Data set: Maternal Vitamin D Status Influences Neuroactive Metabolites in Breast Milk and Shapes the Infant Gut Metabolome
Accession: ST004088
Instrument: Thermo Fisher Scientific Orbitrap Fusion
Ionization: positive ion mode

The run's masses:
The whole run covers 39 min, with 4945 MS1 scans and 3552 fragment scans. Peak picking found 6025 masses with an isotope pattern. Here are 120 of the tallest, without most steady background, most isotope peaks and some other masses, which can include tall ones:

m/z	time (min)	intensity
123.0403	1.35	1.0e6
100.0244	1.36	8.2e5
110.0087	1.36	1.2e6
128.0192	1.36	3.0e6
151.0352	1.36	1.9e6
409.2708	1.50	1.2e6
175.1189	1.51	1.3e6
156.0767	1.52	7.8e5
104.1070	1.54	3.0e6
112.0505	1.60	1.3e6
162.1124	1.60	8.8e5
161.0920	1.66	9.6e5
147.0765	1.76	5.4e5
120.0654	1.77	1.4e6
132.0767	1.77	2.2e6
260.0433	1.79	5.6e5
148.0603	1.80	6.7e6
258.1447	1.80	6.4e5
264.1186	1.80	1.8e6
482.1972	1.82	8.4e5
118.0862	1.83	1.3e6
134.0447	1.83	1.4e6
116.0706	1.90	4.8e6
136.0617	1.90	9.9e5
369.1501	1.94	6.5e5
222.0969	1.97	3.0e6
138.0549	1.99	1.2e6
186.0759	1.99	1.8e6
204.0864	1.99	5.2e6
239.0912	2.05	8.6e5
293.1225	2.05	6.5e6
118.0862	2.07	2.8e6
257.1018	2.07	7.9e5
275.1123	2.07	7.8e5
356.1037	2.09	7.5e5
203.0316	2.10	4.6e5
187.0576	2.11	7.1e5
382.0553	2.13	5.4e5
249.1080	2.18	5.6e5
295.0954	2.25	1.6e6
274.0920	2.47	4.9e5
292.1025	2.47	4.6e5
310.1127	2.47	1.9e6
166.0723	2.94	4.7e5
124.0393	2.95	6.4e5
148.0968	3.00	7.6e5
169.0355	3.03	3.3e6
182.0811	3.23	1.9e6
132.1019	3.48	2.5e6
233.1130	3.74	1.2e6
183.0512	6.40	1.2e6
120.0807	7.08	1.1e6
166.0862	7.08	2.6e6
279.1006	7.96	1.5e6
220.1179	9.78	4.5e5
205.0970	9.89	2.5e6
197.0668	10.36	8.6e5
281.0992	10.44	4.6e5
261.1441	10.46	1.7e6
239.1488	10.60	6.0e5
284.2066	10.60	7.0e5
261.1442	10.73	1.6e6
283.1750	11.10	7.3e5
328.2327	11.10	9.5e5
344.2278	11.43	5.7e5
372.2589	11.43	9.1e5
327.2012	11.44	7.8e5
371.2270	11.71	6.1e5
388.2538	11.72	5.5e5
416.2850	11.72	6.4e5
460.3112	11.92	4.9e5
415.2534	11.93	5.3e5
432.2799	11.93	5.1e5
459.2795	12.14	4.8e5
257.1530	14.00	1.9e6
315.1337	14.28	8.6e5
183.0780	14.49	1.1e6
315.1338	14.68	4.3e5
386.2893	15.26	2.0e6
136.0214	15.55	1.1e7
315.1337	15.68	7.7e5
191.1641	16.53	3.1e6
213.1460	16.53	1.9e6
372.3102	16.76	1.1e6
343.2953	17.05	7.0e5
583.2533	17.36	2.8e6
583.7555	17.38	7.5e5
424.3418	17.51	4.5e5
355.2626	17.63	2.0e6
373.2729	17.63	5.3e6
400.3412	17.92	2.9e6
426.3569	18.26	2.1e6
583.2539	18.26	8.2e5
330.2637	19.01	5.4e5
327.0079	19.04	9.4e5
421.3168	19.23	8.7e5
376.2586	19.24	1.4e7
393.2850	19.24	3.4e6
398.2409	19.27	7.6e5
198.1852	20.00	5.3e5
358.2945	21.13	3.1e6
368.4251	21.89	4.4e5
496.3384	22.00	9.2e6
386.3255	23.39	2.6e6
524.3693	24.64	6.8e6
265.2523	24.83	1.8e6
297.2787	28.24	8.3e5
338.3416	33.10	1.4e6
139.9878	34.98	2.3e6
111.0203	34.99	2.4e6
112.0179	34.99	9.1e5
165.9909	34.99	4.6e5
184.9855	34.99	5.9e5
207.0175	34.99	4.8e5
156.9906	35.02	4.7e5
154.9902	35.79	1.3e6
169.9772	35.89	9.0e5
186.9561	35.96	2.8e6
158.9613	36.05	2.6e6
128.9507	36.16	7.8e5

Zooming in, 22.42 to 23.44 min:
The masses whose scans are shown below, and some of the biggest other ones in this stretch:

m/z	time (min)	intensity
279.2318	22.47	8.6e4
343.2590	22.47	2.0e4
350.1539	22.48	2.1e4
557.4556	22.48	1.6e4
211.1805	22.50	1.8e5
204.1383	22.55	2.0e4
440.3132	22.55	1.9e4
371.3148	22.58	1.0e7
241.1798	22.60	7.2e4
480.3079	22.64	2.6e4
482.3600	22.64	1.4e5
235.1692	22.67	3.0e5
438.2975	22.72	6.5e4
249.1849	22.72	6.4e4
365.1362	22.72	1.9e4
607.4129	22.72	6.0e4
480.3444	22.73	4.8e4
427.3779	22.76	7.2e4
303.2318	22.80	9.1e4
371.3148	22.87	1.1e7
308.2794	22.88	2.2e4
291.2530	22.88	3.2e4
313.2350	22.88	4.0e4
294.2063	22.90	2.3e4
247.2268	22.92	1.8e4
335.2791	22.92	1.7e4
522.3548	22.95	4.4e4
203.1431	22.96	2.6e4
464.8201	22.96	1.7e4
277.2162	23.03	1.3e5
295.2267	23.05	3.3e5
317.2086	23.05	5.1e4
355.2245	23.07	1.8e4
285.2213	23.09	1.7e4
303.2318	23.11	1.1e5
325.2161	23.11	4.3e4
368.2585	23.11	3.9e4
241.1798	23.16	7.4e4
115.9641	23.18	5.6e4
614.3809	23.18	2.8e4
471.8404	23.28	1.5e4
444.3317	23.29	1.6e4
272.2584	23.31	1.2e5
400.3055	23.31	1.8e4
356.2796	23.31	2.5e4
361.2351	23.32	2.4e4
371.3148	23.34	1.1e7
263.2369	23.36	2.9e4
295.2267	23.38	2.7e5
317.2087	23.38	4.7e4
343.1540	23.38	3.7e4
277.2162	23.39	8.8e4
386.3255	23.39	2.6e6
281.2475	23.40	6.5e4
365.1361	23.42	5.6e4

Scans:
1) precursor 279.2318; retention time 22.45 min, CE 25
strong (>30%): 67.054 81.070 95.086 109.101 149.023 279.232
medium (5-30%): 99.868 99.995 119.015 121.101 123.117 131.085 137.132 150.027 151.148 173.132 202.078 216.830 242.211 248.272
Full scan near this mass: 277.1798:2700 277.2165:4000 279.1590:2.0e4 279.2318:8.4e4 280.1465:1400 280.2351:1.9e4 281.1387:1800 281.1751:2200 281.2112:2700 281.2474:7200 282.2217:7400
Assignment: The ion is C18H31O2+. This scan alone may not settle the call.
Assigned peaks: m/z 67.054 C5H7+; m/z 81.070 C6H9+; m/z 95.086 C7H11+; m/z 109.101 C8H13+; m/z 121.101 C9H13+; m/z 123.117 C9H15+; m/z 131.085 C10H11+; m/z 137.132 C10H17+; m/z 151.148 C11H19+; m/z 279.232 C18H31O2+ (precursor)

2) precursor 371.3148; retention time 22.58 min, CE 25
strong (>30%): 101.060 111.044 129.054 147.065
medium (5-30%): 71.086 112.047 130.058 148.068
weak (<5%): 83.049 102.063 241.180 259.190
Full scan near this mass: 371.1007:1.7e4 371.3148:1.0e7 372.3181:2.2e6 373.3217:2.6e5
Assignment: [M+H]+, C22H42O4, CCCCC(CC)COC(=O)CCCCC(=O)OCC(CC)CCCC, Di(2-ethylhexyl) adipate [level 2] No standard was run, so an isomer is possible.
Assigned peaks: m/z 71.086 C5H11+; m/z 83.049 C5H7O+; m/z 101.060 C5H9O2+; m/z 111.044 C6H7O2+; m/z 129.054 C6H9O3+; m/z 147.065 C6H11O4+; m/z 241.180 C14H25O3+ (*C(=O)CCCCC(=O)OCC(CC)CCCC); m/z 259.190 C14H27O4+ (*OC(=O)CCCCC(=O)OCC(CC)CCCC)

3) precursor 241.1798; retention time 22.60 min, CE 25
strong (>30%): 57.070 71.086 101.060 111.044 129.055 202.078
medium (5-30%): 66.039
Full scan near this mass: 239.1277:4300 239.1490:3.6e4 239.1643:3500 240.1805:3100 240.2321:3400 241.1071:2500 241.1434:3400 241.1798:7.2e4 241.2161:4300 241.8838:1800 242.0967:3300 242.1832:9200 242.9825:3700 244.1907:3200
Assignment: The ion is C14H25O3+.
Assigned peaks: m/z 57.070 C4H9+; m/z 71.086 C5H11+; m/z 101.060 C5H9O2+; m/z 111.044 C6H7O2+; m/z 129.055 C6H9O3+

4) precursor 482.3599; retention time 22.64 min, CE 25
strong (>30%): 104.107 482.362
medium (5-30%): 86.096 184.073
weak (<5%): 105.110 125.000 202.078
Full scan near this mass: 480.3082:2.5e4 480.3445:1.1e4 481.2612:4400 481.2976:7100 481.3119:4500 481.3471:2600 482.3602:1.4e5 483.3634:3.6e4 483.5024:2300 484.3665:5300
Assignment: Likely the lipid LPC O-16:0 (C24H52NO6P, [M+H]+).
Assigned peaks: m/z 86.096 C5H12N+; m/z 104.107 C5H14NO+; m/z 184.073 C5H15NO4P+; m/z 482.362 C24H53NO6P+ (precursor)

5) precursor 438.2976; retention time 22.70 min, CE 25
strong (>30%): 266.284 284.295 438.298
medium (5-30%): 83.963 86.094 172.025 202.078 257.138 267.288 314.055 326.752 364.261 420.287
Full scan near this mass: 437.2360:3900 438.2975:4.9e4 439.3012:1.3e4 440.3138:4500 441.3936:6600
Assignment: Likely the lipid LPE O-16:1 (C21H44NO6P, [M+H]+).
Assigned peaks: m/z 266.284 C18H36N+; m/z 284.295 C18H38NO+; m/z 364.261 C18H39NO4P+ (C3H6O2 lost); m/z 420.287 C21H43NO5P+ (H2O lost); m/z 438.298 C21H45NO6P+ (precursor)

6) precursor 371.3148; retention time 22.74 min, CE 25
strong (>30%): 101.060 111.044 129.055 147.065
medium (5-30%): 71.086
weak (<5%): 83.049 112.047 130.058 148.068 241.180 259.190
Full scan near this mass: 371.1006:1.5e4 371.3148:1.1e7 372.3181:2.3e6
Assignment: Putatively Di(2-ethylhexyl) adipate (C22H42O4, [M+H]+): C(=O)(CCCCC(=O)OCC(CC)CCCC)OCC(CC)CCCC.
Assigned peaks: m/z 71.086 C5H11+; m/z 83.049 C5H7O+; m/z 101.060 C5H9O2+; m/z 111.044 C6H7O2+; m/z 129.055 C6H9O3+; m/z 147.065 C6H11O4+; m/z 241.180 C14H25O3+ (*C(=O)CCCCC(=O)OCC(CC)CCCC); m/z 259.190 C14H27O4+ (*OC(=O)CCCCC(=O)OCC(CC)CCCC)

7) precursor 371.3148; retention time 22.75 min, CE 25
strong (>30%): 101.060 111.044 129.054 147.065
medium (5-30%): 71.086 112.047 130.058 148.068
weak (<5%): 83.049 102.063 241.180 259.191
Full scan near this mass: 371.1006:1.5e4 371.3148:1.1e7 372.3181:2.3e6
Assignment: Neutral formula C22H42O4 ([M+H]+); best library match Di(2-ethylhexyl) adipate, SMILES CCCCC(CC)COC(=O)CCCCC(=O)OCC(CC)CCCC.
Assigned peaks: m/z 71.086 C5H11+; m/z 83.049 C5H7O+; m/z 101.060 C5H9O2+; m/z 111.044 C6H7O2+; m/z 129.054 C6H9O3+; m/z 147.065 C6H11O4+; m/z 241.180 C14H25O3+ (*C(=O)CCCCC(=O)OCC(CC)CCCC); m/z 259.191 C14H27O4+ (*OC(=O)CCCCC(=O)OCC(CC)CCCC)

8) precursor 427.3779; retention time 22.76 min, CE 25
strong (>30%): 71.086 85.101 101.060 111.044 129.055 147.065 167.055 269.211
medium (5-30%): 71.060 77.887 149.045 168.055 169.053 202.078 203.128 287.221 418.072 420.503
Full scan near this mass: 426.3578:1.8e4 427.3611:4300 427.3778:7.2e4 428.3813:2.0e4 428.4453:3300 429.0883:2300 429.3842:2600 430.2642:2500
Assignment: C26H51O4+; most likely C26H50O4 as [M+H]+. No structure assigned.
Candidates for C26H50O4 [M+H]+, with the chance of each: bis(8-methylnonyl) hexanedioate, CC(C)CCCCCCCOC(=O)CCCCC(=O)OCCCCCCCC(C)C (0.21); didecyl hexanedioate, CCCCCCCCCCOC(=O)CCCCC(=O)OCCCCCCCCCC (0.05); CC(C)CCCC(C)CCOC(=O)CCCCC(=O)OCCC(C)CCCC(C)C (in silico) (0.04); bis(5-methyl-2-propan-2-ylhexyl) hexanedioate, CC(C)CCC(COC(=O)CCCCC(=O)OCC(CCC(C)C)C(C)C)C(C)C (0.04); bis(2-ethyloctyl) hexanedioate, CCCCCCC(CC)COC(=O)CCCCC(=O)OCC(CC)CCCCCC (0.04); not listed (0.62)
Assigned peaks: m/z 71.086 C5H11+; m/z 85.101 C6H13+; m/z 101.060 C5H9O2+; m/z 111.044 C6H7O2+; m/z 129.055 C6H9O3+; m/z 147.065 C6H11O4+; m/z 203.128 C10H19O4+; m/z 269.211 C16H29O3+; m/z 287.221 C16H31O4+

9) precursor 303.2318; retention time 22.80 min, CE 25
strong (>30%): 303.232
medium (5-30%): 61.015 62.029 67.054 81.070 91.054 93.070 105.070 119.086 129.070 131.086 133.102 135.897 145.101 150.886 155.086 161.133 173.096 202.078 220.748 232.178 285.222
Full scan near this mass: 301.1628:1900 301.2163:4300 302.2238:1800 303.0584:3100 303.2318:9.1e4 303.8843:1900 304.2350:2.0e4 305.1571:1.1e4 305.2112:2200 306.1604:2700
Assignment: The ion is C20H31O2+.
Assigned peaks: m/z 67.054 C5H7+; m/z 81.070 C6H9+; m/z 91.054 C7H7+; m/z 93.070 C7H9+; m/z 105.070 C8H9+; m/z 119.086 C9H11+; m/z 129.070 C10H9+; m/z 131.086 C10H11+; m/z 133.102 C10H13+; m/z 145.101 C11H13+; m/z 155.086 C12H11+; m/z 161.133 C12H17+; m/z 173.096 C12H13O+; m/z 285.222 C20H29O+ (H2O lost); m/z 303.232 C20H31O2+ (precursor)

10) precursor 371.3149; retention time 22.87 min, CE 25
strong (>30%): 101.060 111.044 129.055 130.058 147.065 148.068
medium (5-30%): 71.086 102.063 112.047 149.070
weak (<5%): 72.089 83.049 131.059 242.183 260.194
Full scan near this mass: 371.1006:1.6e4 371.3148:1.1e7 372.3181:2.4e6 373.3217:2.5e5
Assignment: Level 3: C22H42O4 | [M+H]+ | Di(2-ethylhexyl) adipate or isomer | CCCCC(CC)COC(=O)CCCCC(=O)OCC(CC)CCCC.
Assigned peaks: m/z 71.086 C5H11+; m/z 83.049 C5H7O+; m/z 101.060 C5H9O2+; m/z 111.044 C6H7O2+; m/z 129.055 C6H9O3+; m/z 147.065 C6H11O4+

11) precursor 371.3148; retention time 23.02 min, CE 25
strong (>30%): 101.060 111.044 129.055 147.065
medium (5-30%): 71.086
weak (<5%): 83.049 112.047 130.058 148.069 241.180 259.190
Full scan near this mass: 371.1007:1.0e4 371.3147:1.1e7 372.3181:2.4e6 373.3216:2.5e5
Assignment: Putatively Di(2-ethylhexyl) adipate (C22H42O4, [M+H]+): CCCCC(CC)COC(=O)CCCCC(=O)OCC(CC)CCCC.
Assigned peaks: m/z 71.086 C5H11+; m/z 83.049 C5H7O+; m/z 101.060 C5H9O2+; m/z 111.044 C6H7O2+; m/z 129.055 C6H9O3+; m/z 147.065 C6H11O4+; m/z 241.180 C14H25O3+ (*C(=O)CCCCC(=O)OCC(CC)CCCC); m/z 259.190 C14H27O4+ (*OC(=O)CCCCC(=O)OCC(CC)CCCC)

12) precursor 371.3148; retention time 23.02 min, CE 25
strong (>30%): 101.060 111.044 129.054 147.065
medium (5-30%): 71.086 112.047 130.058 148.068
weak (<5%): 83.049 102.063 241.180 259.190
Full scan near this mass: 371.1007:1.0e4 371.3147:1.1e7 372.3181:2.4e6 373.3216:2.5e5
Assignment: Di(2-ethylhexyl) adipate, C22H42O4, [M+H]+, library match (level 2). SMILES C(CCCC(=O)OCC(CC)CCCC)C(=O)OCC(CC)CCCC Stereochemistry is not determined.
Assigned peaks: m/z 71.086 C5H11+; m/z 83.049 C5H7O+; m/z 101.060 C5H9O2+; m/z 111.044 C6H7O2+; m/z 129.054 C6H9O3+; m/z 147.065 C6H11O4+; m/z 241.180 C14H25O3+ (*C(=O)CCCCC(=O)OCC(CC)CCCC); m/z 259.190 C14H27O4+ (*OC(=O)CCCCC(=O)OCC(CC)CCCC)

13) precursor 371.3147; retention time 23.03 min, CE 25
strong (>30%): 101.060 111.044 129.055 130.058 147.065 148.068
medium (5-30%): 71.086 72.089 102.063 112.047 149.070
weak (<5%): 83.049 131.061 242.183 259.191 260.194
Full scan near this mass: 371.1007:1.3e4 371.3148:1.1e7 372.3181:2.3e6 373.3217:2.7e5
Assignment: Tentative: Di(2-ethylhexyl) adipate (C22H42O4, [M+H]+), CCCCC(CC)COC(=O)CCCCC(=O)OCC(CC)CCCC, or a close isomer.
Assigned peaks: m/z 71.086 C5H11+; m/z 83.049 C5H7O+; m/z 101.060 C5H9O2+; m/z 111.044 C6H7O2+; m/z 129.055 C6H9O3+; m/z 147.065 C6H11O4+; m/z 259.191 C14H27O4+

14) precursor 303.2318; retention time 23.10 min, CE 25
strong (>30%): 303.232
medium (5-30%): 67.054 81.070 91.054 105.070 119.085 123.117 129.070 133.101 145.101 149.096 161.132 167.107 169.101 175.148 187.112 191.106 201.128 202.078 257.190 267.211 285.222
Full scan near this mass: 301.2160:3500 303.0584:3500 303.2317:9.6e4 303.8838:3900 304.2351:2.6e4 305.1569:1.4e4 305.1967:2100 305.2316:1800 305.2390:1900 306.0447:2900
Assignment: The ion is C20H31O2+.
Assigned peaks: m/z 67.054 C5H7+; m/z 81.070 C6H9+; m/z 91.054 C7H7+; m/z 105.070 C8H9+; m/z 119.085 C9H11+; m/z 123.117 C9H15+; m/z 129.070 C10H9+; m/z 133.101 C10H13+; m/z 145.101 C11H13+; m/z 149.096 C10H13O+; m/z 161.132 C12H17+; m/z 167.107 C10H15O2+; m/z 175.148 C13H19+; m/z 187.112 C13H15O+; m/z 191.106 C12H15O2+; m/z 201.128 C14H17O+; m/z 257.190 C18H25O+ (C2H6O lost); m/z 267.211 C20H27+ (2 H2O lost); m/z 285.222 C20H29O+ (H2O lost); m/z 303.232 C20H31O2+ (precursor)

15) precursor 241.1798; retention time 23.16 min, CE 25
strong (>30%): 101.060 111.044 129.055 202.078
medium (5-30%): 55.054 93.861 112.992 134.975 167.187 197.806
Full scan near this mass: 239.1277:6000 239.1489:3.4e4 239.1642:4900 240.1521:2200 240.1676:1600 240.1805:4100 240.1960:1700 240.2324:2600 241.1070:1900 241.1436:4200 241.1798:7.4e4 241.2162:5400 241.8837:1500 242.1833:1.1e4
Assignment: The ion is C14H25O3+. Another ion of the same compound would help confirm this.
Assigned peaks: m/z 55.054 C4H7+; m/z 101.060 C5H9O2+; m/z 111.044 C6H7O2+; m/z 129.055 C6H9O3+

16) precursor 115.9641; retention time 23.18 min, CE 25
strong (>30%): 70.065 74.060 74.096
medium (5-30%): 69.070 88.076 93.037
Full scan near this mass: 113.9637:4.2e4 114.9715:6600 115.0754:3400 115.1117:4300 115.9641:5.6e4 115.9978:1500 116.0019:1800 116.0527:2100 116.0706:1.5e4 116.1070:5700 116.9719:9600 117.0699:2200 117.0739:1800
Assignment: No confident formula. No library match.

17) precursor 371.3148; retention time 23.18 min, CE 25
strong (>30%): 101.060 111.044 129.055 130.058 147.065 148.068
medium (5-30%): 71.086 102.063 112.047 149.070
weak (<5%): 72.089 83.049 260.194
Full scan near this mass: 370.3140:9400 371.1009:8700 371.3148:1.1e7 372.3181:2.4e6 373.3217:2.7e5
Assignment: [M+H]+ of C22H42O4. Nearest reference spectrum Di(2-ethylhexyl) adipate, CCCCC(CC)COC(=O)CCCCC(=O)OCC(CC)CCCC; the fit is partial, so an isomer is as likely.
Assigned peaks: m/z 71.086 C5H11+; m/z 83.049 C5H7O+; m/z 101.060 C5H9O2+; m/z 111.044 C6H7O2+; m/z 129.055 C6H9O3+; m/z 147.065 C6H11O4+

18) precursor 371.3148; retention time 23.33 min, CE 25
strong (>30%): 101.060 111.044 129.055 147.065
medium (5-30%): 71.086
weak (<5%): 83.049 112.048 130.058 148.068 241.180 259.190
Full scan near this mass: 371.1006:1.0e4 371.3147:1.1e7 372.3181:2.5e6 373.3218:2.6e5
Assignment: Neutral formula C22H42O4 ([M+H]+); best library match Di(2-ethylhexyl) adipate, SMILES CCCCC(CC)COC(=O)CCCCC(=O)OCC(CC)CCCC. Regioisomers cannot be ruled out by MS2.
Assigned peaks: m/z 71.086 C5H11+; m/z 83.049 C5H7O+; m/z 101.060 C5H9O2+; m/z 111.044 C6H7O2+; m/z 129.055 C6H9O3+; m/z 147.065 C6H11O4+; m/z 241.180 C14H25O3+ (*C(=O)CCCCC(=O)OCC(CC)CCCC); m/z 259.190 C14H27O4+ (*OC(=O)CCCCC(=O)OCC(CC)CCCC)

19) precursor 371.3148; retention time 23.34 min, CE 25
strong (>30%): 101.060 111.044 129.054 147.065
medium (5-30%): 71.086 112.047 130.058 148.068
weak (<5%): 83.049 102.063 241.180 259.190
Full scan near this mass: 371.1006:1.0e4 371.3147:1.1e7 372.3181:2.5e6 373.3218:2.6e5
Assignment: Putatively Di(2-ethylhexyl) adipate (C22H42O4, [M+H]+): CCCCC(CC)COC(=O)CCCCC(=O)OCC(CC)CCCC.
Assigned peaks: m/z 71.086 C5H11+; m/z 83.049 C5H7O+; m/z 101.060 C5H9O2+; m/z 111.044 C6H7O2+; m/z 129.054 C6H9O3+; m/z 147.065 C6H11O4+; m/z 241.180 C14H25O3+ (*C(=O)CCCCC(=O)OCC(CC)CCCC); m/z 259.190 C14H27O4+ (*OC(=O)CCCCC(=O)OCC(CC)CCCC)

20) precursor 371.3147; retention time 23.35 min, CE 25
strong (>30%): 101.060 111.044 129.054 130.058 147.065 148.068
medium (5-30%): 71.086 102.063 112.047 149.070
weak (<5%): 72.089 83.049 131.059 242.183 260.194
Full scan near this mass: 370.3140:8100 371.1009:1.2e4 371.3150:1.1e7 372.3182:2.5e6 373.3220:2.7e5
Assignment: Level 3: C22H42O4 | [M+H]+ | Di(2-ethylhexyl) adipate or isomer | CCCCC(CC)COC(=O)CCCCC(=O)OCC(CC)CCCC.
Assigned peaks: m/z 71.086 C5H11+; m/z 83.049 C5H7O+; m/z 101.060 C5H9O2+; m/z 111.044 C6H7O2+; m/z 129.054 C6H9O3+; m/z 147.065 C6H11O4+

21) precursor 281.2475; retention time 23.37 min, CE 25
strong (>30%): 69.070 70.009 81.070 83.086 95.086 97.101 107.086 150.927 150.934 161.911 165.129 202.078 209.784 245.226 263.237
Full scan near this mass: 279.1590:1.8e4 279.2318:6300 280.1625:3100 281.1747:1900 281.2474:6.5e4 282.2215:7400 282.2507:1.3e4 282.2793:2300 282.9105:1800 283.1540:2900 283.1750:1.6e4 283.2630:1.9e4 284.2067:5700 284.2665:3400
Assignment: The ion is C18H33O2+.
Assigned peaks: m/z 69.070 C5H9+; m/z 81.070 C6H9+; m/z 83.086 C6H11+; m/z 95.086 C7H11+; m/z 97.101 C7H13+; m/z 107.086 C8H11+; m/z 245.226 C18H29+ (2 H2O lost); m/z 263.237 C18H31O+ (H2O lost)

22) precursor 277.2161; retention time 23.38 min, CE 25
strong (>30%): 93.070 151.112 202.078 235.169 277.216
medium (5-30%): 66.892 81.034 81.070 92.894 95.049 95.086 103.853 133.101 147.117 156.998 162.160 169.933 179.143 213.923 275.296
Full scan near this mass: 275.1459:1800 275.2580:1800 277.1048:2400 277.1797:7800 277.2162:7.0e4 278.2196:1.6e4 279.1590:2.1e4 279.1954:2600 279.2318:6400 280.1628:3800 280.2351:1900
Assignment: The ion is C18H29O2+.
Assigned peaks: m/z 81.034 C5H5O+; m/z 81.070 C6H9+; m/z 93.070 C7H9+; m/z 95.049 C6H7O+; m/z 95.086 C7H11+; m/z 133.101 C10H13+; m/z 147.117 C11H15+; m/z 151.112 C10H15O+; m/z 179.143 C12H19O+ (C6H10O lost); m/z 235.169 C15H23O2+ (C3H6 lost); m/z 277.216 C18H29O2+ (precursor)

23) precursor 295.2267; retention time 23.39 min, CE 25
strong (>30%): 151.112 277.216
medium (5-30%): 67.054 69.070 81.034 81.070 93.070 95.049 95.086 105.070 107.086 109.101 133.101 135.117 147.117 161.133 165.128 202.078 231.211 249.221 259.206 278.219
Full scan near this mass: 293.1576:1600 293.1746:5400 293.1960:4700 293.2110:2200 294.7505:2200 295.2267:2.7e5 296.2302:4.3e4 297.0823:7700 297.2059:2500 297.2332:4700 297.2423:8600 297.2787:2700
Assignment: A weak lead: FA 18:3;O, C18H30O3, [M+H]+.
Assigned peaks: m/z 67.054 C5H7+; m/z 69.070 C5H9+; m/z 81.034 C5H5O+; m/z 81.070 C6H9+; m/z 93.070 C7H9+; m/z 95.049 C6H7O+; m/z 95.086 C7H11+; m/z 105.070 C8H9+; m/z 107.086 C8H11+; m/z 109.101 C8H13+; m/z 133.101 C10H13+; m/z 135.117 C10H15+; m/z 147.117 C11H15+; m/z 151.112 C10H15O+; m/z 161.133 C12H17+; m/z 165.128 C11H17O+; m/z 231.211 C17H27+ (CH2O2 + H2O lost); m/z 249.221 C17H29O+ (CH2O2 lost); m/z 259.206 C18H27O+ (2 H2O lost); m/z 277.216 C18H29O2+ (H2O lost)

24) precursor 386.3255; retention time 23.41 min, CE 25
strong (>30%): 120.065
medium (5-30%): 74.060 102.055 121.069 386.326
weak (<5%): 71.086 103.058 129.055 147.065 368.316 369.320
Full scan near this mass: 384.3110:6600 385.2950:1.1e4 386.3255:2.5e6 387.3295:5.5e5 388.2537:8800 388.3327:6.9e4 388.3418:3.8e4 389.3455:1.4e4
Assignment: The ion is C22H44NO4+.
Assigned peaks: m/z 74.060 C3H8NO+; m/z 102.055 C4H8NO2+; m/z 120.065 C4H10NO3+; m/z 386.326 C22H44NO4+ (precursor)

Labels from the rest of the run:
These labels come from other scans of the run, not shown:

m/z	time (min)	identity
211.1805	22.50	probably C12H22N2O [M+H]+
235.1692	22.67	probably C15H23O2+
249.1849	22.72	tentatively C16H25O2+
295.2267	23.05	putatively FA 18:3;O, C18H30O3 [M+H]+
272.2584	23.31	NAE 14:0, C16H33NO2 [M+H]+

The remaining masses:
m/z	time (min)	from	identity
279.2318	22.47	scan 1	probably C18H31O2+
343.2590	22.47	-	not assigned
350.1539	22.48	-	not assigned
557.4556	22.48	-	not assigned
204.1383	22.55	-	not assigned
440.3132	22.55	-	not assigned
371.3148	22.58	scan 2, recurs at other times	putatively Di(2-ethylhexyl) adipate, C22H42O4 [M+H]+, usually a lab contaminant (perhaps background, or a peak's tail)
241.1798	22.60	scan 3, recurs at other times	C14H25O3+ (perhaps background, or a peak's tail)
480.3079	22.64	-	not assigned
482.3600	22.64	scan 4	likely LPC O-16:0, C24H52NO6P [M+H]+
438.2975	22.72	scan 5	likely LPE O-16:1, C21H44NO6P [M+H]+
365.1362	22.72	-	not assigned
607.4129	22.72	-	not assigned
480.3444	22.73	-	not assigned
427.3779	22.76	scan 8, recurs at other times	probably C26H50O4 [M+H]+ (perhaps background, or a peak's tail)
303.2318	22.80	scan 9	C20H31O2+
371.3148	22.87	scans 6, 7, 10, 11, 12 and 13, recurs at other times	putatively Di(2-ethylhexyl) adipate, C22H42O4 [M+H]+, usually a lab contaminant (perhaps background, or a peak's tail)
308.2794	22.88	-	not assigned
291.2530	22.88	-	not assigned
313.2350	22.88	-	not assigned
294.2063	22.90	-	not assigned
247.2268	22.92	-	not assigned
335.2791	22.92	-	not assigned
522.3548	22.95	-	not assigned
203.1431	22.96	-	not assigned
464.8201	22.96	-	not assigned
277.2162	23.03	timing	probably [M+H-H2O]+ of the molecule that gives 295.2267 (putatively FA 18:3;O)
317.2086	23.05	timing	probably [M+Na]+ of the molecule that gives 295.2267 (putatively FA 18:3;O)
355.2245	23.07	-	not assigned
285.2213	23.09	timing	probably an in-source fragment of the molecule that gives 303.2318 (C20H31O2+)
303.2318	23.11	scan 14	C20H31O2+
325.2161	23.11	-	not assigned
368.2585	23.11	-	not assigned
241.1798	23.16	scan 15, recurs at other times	probably C14H25O3+ (perhaps background, or a peak's tail)
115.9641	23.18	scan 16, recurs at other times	not assigned (perhaps background, or a peak's tail)
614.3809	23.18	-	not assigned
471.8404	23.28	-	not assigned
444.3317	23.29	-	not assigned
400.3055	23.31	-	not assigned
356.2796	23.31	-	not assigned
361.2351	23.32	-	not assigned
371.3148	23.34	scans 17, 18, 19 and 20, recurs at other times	putatively Di(2-ethylhexyl) adipate, C22H42O4 [M+H]+, usually a lab contaminant (perhaps background, or a peak's tail)
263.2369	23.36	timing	probably an in-source fragment of the molecule that gives 281.2475 (C18H33O2+)
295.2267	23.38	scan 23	tentatively FA 18:3;O, C18H30O3 [M+H]+
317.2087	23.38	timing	probably [M+Na]+ of the molecule that gives 295.2267 (tentatively FA 18:3;O)
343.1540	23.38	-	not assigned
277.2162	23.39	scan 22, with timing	probably [M+H-H2O]+ of the molecule that gives 295.2267 (tentatively FA 18:3;O)
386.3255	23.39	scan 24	C22H44NO4+
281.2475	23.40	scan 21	C18H33O2+
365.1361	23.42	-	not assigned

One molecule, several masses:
- At 23.05 min, 3 masses probably come from one molecule, putatively FA 18:3;O (C18H30O3): 295.2267 [M+H]+, 317.2086 [M+Na]+ and 277.2162 [M+H-H2O]+.
- At 23.38 min, 3 masses probably come from one molecule, tentatively FA 18:3;O (C18H30O3): 295.2267 [M+H]+, 317.2087 [M+Na]+ and 277.2162 [M+H-H2O]+.